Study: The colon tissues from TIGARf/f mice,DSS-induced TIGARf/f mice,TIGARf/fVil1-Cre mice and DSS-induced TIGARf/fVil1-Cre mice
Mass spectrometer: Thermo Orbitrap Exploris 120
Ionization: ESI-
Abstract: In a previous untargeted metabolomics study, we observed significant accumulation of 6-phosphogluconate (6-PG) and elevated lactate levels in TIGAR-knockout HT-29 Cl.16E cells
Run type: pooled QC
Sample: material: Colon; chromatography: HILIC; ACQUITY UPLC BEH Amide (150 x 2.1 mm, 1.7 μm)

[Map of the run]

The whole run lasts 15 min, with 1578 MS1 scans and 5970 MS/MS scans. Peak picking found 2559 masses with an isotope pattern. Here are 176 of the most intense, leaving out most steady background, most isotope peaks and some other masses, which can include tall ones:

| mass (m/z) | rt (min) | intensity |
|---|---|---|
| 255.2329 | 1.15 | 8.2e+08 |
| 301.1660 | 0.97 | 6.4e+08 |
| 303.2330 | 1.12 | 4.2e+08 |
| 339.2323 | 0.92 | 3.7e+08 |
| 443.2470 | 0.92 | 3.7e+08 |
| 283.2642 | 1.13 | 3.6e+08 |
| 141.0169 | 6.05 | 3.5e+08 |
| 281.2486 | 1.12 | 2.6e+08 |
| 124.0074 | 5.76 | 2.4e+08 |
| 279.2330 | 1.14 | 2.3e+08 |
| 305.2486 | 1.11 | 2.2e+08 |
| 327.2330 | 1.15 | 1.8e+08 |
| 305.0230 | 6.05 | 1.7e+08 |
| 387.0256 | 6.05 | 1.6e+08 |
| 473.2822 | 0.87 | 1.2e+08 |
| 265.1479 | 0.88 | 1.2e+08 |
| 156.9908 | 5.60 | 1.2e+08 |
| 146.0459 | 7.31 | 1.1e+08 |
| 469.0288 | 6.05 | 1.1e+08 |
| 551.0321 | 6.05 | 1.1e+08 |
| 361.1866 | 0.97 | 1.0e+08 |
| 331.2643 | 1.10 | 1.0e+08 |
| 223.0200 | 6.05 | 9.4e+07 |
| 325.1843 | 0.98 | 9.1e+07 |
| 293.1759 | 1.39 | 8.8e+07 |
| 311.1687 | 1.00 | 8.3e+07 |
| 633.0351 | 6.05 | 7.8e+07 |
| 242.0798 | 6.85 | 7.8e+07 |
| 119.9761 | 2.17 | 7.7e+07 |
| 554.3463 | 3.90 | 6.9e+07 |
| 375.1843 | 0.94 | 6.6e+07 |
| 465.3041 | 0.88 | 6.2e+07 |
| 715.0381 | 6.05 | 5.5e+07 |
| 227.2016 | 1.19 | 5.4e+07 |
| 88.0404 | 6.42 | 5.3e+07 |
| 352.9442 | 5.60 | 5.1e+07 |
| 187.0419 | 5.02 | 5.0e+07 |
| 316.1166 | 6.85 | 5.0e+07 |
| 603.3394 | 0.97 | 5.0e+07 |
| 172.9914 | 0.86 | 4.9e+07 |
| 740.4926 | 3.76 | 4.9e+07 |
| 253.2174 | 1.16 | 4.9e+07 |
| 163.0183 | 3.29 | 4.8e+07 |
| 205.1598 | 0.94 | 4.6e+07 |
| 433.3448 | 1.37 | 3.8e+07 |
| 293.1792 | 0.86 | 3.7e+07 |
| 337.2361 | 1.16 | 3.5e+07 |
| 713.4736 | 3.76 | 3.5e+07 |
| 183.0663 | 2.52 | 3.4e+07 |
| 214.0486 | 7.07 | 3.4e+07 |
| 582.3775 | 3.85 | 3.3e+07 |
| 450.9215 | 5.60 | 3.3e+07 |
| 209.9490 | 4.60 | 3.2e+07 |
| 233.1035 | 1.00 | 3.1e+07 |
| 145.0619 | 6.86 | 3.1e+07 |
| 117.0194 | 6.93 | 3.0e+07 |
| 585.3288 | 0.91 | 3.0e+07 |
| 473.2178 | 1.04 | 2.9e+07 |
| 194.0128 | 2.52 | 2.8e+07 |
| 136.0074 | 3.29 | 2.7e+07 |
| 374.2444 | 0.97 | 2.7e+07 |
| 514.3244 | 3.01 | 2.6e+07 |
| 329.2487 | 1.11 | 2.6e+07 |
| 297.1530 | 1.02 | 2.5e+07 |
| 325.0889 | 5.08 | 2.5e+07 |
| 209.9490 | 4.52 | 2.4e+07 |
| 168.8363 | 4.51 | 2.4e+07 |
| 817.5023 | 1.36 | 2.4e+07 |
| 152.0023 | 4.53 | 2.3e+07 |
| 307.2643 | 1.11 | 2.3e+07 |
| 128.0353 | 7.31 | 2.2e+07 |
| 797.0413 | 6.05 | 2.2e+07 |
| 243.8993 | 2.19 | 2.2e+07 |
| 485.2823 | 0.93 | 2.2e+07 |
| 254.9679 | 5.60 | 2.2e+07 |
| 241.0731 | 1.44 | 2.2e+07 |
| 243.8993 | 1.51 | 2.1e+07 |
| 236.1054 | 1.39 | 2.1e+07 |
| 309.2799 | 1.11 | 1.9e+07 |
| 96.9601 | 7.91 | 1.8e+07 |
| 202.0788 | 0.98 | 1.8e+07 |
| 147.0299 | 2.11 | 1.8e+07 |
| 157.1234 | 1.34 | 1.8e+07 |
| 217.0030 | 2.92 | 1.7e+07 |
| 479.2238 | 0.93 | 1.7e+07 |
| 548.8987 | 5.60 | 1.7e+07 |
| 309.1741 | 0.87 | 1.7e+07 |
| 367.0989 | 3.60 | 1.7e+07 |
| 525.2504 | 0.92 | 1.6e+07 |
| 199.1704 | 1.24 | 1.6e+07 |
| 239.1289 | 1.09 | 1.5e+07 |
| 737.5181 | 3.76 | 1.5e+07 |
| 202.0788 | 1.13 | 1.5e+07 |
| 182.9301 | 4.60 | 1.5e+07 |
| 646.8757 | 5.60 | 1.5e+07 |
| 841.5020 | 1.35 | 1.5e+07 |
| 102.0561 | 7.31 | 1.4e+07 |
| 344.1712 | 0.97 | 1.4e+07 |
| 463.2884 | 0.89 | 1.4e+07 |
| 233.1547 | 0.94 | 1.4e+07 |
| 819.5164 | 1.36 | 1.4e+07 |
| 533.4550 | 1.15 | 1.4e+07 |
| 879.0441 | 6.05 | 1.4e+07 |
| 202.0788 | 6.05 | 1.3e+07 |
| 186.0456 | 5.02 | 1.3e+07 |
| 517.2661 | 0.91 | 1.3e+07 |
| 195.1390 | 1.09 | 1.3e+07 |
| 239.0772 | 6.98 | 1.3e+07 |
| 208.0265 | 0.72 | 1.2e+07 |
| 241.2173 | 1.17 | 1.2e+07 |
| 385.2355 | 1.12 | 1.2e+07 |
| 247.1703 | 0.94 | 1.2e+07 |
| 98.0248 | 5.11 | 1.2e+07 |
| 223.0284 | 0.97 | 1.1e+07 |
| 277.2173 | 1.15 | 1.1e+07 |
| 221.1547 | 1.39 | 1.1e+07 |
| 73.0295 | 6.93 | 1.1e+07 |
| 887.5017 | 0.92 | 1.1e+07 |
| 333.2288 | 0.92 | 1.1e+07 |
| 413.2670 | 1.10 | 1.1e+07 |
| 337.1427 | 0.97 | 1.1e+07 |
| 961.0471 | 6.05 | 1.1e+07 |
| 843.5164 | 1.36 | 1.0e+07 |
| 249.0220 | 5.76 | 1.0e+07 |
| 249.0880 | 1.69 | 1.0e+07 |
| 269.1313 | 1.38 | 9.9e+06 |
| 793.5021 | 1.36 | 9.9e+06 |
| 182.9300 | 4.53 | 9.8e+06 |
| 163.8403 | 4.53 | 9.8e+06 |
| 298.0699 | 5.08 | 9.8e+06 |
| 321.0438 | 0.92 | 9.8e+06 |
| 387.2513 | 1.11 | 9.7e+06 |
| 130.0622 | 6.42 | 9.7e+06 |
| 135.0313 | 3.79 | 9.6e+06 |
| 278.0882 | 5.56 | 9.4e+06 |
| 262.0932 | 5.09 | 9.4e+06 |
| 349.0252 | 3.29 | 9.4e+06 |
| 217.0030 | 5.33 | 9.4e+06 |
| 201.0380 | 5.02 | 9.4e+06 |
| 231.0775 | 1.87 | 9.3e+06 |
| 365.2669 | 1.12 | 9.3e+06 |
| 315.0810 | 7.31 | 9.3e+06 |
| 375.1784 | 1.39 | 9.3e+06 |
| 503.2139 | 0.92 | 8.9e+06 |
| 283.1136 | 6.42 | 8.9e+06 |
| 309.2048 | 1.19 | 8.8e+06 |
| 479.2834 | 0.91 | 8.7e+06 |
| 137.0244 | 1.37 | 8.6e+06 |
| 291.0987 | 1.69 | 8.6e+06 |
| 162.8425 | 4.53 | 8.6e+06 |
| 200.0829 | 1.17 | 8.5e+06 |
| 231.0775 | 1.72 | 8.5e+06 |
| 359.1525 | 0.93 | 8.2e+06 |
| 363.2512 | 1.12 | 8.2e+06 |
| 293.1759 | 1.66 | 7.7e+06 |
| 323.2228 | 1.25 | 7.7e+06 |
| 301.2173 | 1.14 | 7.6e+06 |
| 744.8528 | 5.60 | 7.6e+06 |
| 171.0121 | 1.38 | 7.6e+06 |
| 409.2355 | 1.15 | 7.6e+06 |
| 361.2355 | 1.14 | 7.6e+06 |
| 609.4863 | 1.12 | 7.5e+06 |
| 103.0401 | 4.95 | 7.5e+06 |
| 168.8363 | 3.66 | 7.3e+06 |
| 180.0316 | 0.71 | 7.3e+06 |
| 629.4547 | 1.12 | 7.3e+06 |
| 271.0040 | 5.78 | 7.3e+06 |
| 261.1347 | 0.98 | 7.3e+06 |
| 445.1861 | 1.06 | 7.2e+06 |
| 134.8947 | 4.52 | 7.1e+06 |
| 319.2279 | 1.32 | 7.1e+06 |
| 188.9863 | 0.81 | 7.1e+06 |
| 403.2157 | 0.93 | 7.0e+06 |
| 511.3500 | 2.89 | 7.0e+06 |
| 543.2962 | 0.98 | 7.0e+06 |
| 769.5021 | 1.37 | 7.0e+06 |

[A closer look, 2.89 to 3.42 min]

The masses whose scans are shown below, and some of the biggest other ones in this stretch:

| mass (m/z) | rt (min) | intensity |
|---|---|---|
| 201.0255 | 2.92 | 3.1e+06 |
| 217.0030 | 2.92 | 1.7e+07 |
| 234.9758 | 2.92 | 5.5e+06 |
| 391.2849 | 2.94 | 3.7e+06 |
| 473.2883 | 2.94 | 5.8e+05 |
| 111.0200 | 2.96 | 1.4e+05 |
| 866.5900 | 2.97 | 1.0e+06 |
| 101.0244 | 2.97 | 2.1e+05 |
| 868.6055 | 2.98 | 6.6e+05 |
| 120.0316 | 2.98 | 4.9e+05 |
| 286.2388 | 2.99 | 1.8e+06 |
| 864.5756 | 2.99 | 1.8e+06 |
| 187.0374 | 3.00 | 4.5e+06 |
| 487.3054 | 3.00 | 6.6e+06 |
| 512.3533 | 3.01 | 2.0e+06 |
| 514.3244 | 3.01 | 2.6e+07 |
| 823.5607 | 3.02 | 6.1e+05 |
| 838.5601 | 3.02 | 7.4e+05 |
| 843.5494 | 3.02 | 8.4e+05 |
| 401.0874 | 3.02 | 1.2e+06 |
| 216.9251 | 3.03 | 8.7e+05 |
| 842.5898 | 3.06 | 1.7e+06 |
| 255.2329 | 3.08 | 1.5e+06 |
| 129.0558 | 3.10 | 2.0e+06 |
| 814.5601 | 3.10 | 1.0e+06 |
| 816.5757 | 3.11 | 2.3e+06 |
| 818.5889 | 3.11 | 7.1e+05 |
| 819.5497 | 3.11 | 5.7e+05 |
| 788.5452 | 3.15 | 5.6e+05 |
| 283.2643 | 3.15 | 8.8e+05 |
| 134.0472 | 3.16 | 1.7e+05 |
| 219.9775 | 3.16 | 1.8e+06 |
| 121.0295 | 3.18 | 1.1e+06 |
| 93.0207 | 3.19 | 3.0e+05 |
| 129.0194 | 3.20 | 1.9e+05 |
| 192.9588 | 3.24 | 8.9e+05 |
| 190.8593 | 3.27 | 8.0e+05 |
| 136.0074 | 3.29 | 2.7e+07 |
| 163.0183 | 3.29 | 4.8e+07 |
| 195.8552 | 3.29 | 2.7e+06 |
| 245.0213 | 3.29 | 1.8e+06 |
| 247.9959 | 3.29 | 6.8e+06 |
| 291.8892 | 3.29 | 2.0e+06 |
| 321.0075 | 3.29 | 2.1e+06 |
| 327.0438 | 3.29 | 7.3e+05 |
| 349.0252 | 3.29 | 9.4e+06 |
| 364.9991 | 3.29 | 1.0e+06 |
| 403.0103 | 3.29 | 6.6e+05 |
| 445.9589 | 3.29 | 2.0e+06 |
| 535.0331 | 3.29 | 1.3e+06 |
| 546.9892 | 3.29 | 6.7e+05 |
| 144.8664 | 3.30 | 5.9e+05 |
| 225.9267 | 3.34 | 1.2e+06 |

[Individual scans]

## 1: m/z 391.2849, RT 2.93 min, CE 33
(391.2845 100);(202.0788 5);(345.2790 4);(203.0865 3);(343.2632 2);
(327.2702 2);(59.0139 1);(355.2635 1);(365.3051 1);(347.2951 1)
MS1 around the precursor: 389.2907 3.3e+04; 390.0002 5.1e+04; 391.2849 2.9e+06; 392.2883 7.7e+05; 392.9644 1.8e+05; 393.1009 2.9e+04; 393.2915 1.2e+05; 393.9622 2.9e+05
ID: Composition C24H39O4-; not identified further. (p = 1.00). Likely class: Steroids and steroid derivatives.
Peak assignments:
  m/z 59.0139 C2H3O2-
  m/z 327.2702 C23H35O- loss of CH2O2 + H2O
  m/z 343.2632 C23H35O2- loss of CH4O2
  m/z 345.2790 C23H37O2- loss of CH2O2
  m/z 347.2951 C23H39O2- loss of CO2
  m/z 355.2635 C24H35O2- loss of 2 H2O
  m/z 391.2845 C24H39O4- precursor

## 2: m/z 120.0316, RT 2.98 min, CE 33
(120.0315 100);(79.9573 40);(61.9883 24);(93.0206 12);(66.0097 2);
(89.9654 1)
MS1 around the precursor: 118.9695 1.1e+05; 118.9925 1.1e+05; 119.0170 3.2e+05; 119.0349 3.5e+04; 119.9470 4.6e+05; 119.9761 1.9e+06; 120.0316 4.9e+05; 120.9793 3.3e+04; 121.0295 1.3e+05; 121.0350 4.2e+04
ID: Best ion formula, uncertain: C4H2N5-. The spectrum may be mixed.

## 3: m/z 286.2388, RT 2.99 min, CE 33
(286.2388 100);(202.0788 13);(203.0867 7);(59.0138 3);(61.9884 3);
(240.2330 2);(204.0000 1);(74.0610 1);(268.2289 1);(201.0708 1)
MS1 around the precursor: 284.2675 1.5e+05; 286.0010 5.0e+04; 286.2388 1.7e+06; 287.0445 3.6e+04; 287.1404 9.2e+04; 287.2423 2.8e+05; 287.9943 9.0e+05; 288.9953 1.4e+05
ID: Best ion formula, uncertain: C16H32NO3-.

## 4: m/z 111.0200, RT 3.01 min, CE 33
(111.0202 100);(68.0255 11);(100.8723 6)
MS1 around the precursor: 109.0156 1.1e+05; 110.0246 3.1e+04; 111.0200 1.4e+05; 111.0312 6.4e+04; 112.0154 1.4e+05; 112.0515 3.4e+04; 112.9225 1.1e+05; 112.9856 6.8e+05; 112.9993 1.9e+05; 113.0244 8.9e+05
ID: Best ion formula, uncertain: C4H3N2O2-. This scan alone may not settle the call.

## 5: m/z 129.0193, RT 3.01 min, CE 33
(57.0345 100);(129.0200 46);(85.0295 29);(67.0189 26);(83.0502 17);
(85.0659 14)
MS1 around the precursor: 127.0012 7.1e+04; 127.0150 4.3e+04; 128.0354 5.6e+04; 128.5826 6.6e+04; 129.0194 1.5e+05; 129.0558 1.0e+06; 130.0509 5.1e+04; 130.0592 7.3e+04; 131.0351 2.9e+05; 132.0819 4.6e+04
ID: Composition C5H5O4-; not identified further. (p = 1.00).
Peak assignments:
  m/z 57.0345 C3H5O- loss of C2O3
  m/z 67.0189 C4H3O- loss of CH2O3
  m/z 85.0295 C4H5O2- loss of CO2
  m/z 129.0200 C5H5O4- precursor

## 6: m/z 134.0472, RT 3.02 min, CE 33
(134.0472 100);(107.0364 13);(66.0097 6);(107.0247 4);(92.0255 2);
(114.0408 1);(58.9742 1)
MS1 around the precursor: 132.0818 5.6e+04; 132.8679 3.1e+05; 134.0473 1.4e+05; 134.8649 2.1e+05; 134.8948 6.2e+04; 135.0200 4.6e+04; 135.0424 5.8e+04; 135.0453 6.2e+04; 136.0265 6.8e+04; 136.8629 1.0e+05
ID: C5H4N5-; most likely C5H5N5 as [M-H]-. No structure assigned. (p = 0.99).
Peak assignments:
  m/z 92.0255 C4H2N3- loss of CH2N2
  m/z 107.0364 C4H3N4- loss of HCN
  m/z 134.0472 C5H4N5- precursor
Possible structures for C5H5N5 [M-H]- (probability):
  Adenine, Nc1nc[nH]c2ncnc1-2, p=0.38
  other, p=0.62

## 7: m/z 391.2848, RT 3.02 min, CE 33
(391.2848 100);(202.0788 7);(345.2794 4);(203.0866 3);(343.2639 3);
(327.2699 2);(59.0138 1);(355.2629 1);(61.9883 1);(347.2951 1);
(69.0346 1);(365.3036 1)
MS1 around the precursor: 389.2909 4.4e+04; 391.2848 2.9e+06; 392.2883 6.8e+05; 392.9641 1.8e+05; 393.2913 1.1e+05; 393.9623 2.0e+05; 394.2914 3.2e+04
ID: Composition C24H39O4-; not identified further.

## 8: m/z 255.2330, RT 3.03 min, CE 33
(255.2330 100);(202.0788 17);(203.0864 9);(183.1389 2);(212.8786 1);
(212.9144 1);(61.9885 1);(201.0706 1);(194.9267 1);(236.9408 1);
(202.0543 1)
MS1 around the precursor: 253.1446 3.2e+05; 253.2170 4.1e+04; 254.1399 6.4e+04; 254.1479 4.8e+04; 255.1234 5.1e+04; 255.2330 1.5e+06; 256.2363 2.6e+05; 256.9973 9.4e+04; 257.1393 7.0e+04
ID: C16H31O2-; most likely C16H32O2 as [M-H]-. No structure assigned.

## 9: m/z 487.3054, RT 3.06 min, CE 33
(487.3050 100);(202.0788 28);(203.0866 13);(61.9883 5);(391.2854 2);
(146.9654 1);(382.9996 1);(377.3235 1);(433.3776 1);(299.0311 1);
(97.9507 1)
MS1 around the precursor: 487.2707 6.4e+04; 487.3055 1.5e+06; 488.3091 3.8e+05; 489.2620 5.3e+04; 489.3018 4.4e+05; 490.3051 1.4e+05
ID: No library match. Candidate ion formulas, none certain: C23H44N4O5P-, score 0.12.

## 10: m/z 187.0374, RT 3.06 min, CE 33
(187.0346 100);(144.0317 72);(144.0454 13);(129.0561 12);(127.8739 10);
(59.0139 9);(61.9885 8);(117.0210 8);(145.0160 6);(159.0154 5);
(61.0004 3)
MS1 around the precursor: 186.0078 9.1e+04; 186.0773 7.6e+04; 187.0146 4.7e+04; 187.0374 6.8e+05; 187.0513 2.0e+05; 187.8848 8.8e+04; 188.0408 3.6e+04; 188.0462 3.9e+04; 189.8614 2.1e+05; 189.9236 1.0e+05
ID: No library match. No formula scored well. Mass differences fit HNCO to 144.0317. Small ions: 59.0139 C2H3O2-.

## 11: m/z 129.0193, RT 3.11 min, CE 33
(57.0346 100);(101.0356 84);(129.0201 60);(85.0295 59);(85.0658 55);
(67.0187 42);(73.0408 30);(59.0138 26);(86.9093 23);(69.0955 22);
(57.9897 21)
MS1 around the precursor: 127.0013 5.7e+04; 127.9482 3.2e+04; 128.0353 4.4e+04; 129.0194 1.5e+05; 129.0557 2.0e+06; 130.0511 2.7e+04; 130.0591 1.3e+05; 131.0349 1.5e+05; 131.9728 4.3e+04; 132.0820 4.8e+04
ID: Composition C5H5O4-; not identified further. The spectrum may be mixed.

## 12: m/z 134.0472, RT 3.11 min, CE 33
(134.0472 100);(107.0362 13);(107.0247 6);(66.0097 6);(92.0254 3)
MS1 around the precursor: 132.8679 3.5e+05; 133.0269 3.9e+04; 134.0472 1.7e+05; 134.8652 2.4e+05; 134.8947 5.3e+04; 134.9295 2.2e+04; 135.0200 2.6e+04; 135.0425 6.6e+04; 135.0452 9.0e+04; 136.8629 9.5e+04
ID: C5H4N5-; most likely C5H5N5 as [M-H]-. No structure assigned. (p = 0.99).
Peak assignments:
  m/z 92.0254 C4H2N3- loss of CH2N2
  m/z 107.0362 C4H3N4- loss of HCN
  m/z 134.0472 C5H4N5- precursor
Possible structures for C5H5N5 [M-H]- (probability):
  Adenine, Nc1nc[nH]c2ncnc1-2, p=0.38
  other, p=0.62

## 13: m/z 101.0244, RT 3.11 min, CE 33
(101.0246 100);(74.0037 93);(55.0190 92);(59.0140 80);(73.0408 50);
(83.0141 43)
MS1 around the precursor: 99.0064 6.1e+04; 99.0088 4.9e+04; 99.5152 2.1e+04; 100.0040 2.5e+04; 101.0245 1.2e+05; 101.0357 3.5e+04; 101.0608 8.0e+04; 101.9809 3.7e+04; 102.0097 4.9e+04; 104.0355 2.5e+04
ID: Composition C4H5O3-; not identified further. (p = 0.99).
Peak assignments:
  m/z 55.0190 C3H3O- loss of CH2O2
  m/z 59.0140 C2H3O2- loss of C2H2O
  m/z 83.0141 C4H3O2- loss of H2O
  m/z 101.0246 C4H5O3- precursor

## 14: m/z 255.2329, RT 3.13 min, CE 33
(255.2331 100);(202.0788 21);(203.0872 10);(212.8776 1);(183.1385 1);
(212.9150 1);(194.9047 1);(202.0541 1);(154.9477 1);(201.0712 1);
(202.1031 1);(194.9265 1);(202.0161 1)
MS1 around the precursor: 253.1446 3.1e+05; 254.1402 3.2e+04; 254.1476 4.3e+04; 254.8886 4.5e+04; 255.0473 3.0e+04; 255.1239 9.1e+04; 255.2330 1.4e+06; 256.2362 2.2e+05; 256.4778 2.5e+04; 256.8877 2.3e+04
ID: C16H31O2-; most likely C16H32O2 as [M-H]-. No structure assigned.

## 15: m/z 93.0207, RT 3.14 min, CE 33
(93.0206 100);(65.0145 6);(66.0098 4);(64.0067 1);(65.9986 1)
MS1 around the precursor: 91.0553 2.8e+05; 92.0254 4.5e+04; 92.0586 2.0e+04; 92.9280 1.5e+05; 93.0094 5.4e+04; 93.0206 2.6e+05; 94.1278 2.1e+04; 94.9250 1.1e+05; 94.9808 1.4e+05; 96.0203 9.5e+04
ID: C3HN4-; most likely C3H2N4 as [M-H]-. No structure assigned.

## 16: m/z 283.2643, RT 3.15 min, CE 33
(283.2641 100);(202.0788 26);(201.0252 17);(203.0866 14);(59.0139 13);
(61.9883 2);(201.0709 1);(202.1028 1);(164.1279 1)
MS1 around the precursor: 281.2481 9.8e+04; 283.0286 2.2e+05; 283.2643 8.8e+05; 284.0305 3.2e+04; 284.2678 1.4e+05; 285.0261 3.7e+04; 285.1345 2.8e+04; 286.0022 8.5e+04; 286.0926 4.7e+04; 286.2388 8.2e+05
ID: C18H35O2-; most likely C18H36O2 as [M-H]-. No structure assigned.

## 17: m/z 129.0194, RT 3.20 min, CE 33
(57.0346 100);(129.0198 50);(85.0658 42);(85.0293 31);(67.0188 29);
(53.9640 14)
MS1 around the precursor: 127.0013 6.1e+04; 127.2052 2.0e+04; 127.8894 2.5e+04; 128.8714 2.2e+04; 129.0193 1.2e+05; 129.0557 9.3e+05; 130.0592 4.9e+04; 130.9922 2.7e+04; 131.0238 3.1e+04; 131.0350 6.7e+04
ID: Composition C5H5O4-; not identified further. (p = 1.00).
Peak assignments:
  m/z 57.0346 C3H5O- loss of C2O3
  m/z 67.0188 C4H3O- loss of CH2O3
  m/z 85.0293 C4H5O2- loss of CO2
  m/z 129.0198 C5H5O4- precursor

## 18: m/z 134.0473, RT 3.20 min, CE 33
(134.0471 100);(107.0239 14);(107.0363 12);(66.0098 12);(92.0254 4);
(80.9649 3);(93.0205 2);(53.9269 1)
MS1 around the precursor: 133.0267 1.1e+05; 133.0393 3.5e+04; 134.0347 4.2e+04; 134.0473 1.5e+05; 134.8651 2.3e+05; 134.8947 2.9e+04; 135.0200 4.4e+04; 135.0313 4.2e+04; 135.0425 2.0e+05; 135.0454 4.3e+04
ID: Composition C5H4N5-; not identified further. (p = 1.00).
Peak assignments:
  m/z 92.0254 C4H2N3- loss of CH2N2
  m/z 107.0363 C4H3N4- loss of HCN
  m/z 134.0471 C5H4N5- precursor

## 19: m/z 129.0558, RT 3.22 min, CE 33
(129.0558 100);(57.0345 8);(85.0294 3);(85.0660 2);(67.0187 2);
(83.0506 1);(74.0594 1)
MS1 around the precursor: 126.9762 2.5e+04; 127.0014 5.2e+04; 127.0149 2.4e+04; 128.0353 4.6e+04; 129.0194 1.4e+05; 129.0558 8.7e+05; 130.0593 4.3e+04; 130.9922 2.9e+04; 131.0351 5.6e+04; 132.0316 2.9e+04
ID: Composition C6H9O3-; not identified further. (p = 1.00).
Peak assignments:
  m/z 57.0345 C3H5O- loss of C3H4O2
  m/z 67.0187 C4H3O- loss of C2H6O2
  m/z 83.0506 C5H7O- loss of CH2O2
  m/z 85.0294 C4H5O2- loss of C2H4O
  m/z 85.0660 C5H9O- loss of CO2
  m/z 129.0558 C6H9O3- precursor

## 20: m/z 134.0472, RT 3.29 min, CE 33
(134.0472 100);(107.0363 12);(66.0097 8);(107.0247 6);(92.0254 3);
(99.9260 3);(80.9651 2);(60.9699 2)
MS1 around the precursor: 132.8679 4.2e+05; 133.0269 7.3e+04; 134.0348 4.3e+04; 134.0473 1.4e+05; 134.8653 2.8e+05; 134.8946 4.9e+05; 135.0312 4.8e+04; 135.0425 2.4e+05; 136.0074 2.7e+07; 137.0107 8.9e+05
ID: C5H4N5-; most likely C5H5N5 as [M-H]-. No structure assigned. (p = 0.97).
Peak assignments:
  m/z 92.0254 C4H2N3- loss of CH2N2
  m/z 107.0363 C4H3N4- loss of HCN
  m/z 134.0472 C5H4N5- precursor
Possible structures for C5H5N5 [M-H]- (probability):
  Adenine, Nc1nc[nH]c2ncnc1-2, p=0.37
  other, p=0.63

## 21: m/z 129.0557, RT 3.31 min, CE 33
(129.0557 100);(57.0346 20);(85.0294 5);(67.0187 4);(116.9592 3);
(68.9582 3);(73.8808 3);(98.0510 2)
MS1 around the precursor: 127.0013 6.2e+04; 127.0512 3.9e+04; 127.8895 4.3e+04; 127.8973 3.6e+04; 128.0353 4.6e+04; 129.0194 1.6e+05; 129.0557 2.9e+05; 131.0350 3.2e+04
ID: Composition C6H9O3-; not identified further. (p = 0.99).
Peak assignments:
  m/z 57.0346 C3H5O- loss of C3H4O2
  m/z 67.0187 C4H3O- loss of C2H6O2
  m/z 85.0294 C4H5O2- loss of C2H4O
  m/z 129.0557 C6H9O3- precursor

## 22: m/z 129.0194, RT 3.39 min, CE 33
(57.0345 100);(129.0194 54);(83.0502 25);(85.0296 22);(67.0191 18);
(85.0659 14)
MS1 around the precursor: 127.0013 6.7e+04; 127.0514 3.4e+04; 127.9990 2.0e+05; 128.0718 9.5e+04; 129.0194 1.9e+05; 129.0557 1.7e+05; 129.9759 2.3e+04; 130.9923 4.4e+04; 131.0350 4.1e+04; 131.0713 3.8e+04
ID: Composition C5H5O4-; not identified further. (p = 1.00).
Peak assignments:
  m/z 57.0345 C3H5O- loss of C2O3
  m/z 67.0191 C4H3O- loss of CH2O3
  m/z 85.0296 C4H5O2- loss of CO2
  m/z 129.0194 C5H5O4- precursor

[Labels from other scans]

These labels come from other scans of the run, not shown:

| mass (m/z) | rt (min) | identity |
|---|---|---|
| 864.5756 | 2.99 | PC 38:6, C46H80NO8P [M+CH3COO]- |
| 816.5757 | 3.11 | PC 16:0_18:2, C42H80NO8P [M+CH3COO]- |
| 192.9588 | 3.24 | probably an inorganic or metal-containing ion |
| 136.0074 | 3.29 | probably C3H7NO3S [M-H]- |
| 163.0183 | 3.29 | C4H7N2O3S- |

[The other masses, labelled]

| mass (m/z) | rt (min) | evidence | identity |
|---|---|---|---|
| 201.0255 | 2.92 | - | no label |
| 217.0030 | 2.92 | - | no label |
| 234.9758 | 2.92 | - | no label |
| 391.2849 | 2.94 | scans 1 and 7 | C24H39O4- |
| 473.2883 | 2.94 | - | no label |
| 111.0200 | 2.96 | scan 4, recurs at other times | tentatively C4H3N2O2- (perhaps background, or a peak's tail) |
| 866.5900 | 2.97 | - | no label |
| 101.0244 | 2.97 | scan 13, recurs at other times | C4H5O3- (perhaps background, or a peak's tail) |
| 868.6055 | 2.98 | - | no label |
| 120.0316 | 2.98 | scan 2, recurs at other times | tentatively C4H2N5- (the spectrum may be mixed) (perhaps background, or a peak's tail) |
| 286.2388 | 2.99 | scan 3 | tentatively C16H32NO3- |
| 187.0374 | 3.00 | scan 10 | no label |
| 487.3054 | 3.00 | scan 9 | no label |
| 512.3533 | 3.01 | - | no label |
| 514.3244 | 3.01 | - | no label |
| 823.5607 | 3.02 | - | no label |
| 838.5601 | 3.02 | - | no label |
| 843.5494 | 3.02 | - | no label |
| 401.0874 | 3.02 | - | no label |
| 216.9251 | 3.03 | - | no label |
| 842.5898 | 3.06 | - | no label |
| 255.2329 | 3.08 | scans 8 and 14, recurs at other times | probably C16H32O2 [M-H]- (perhaps background, or a peak's tail) |
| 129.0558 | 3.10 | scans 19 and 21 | C6H9O3- |
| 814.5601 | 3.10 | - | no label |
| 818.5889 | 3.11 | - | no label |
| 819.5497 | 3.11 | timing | probably [M+NO3]- of the molecule that gives 816.5757 (PC 16:0_18:2) |
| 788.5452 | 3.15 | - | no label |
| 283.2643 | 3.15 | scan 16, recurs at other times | probably C18H36O2 [M-H]- (perhaps background, or a peak's tail) |
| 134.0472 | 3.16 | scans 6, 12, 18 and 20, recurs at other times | probably C5H5N5 [M-H]- (perhaps background, or a peak's tail) |
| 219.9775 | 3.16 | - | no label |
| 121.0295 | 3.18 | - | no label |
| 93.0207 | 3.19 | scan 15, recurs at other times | probably C3H2N4 [M-H]- (perhaps background, or a peak's tail) |
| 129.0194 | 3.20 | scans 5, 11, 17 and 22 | C5H5O4- |
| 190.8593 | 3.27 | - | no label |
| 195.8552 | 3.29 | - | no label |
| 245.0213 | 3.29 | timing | probably [M-H+CH3COONa]- of the molecule that gives 163.0183 (C4H8N2O3S) |
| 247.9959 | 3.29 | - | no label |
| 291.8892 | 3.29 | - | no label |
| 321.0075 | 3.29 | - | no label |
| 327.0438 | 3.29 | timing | probably [2M-H]- of the molecule that gives 163.0183 (C4H8N2O3S) |
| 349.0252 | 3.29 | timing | probably [2M+Na-2H]- of the molecule that gives 163.0183 (C4H8N2O3S) |
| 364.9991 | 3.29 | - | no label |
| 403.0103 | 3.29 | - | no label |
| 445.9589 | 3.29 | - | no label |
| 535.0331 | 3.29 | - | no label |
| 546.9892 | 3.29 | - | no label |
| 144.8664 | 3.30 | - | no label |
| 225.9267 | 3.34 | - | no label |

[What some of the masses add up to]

- At 3.11 min, 2 masses probably come from one molecule, PC 16:0_18:2 (C42H80NO8P): 816.5757 [M+CH3COO]- and 819.5497 [M+NO3]-.
- At 3.29 min, 4 masses probably come from one molecule, C4H8N2O3S: 163.0183 [M-H]-, 245.0213 [M-H+CH3COONa]-, 327.0438 [2M-H]- and 349.0252 [2M+Na-2H]-.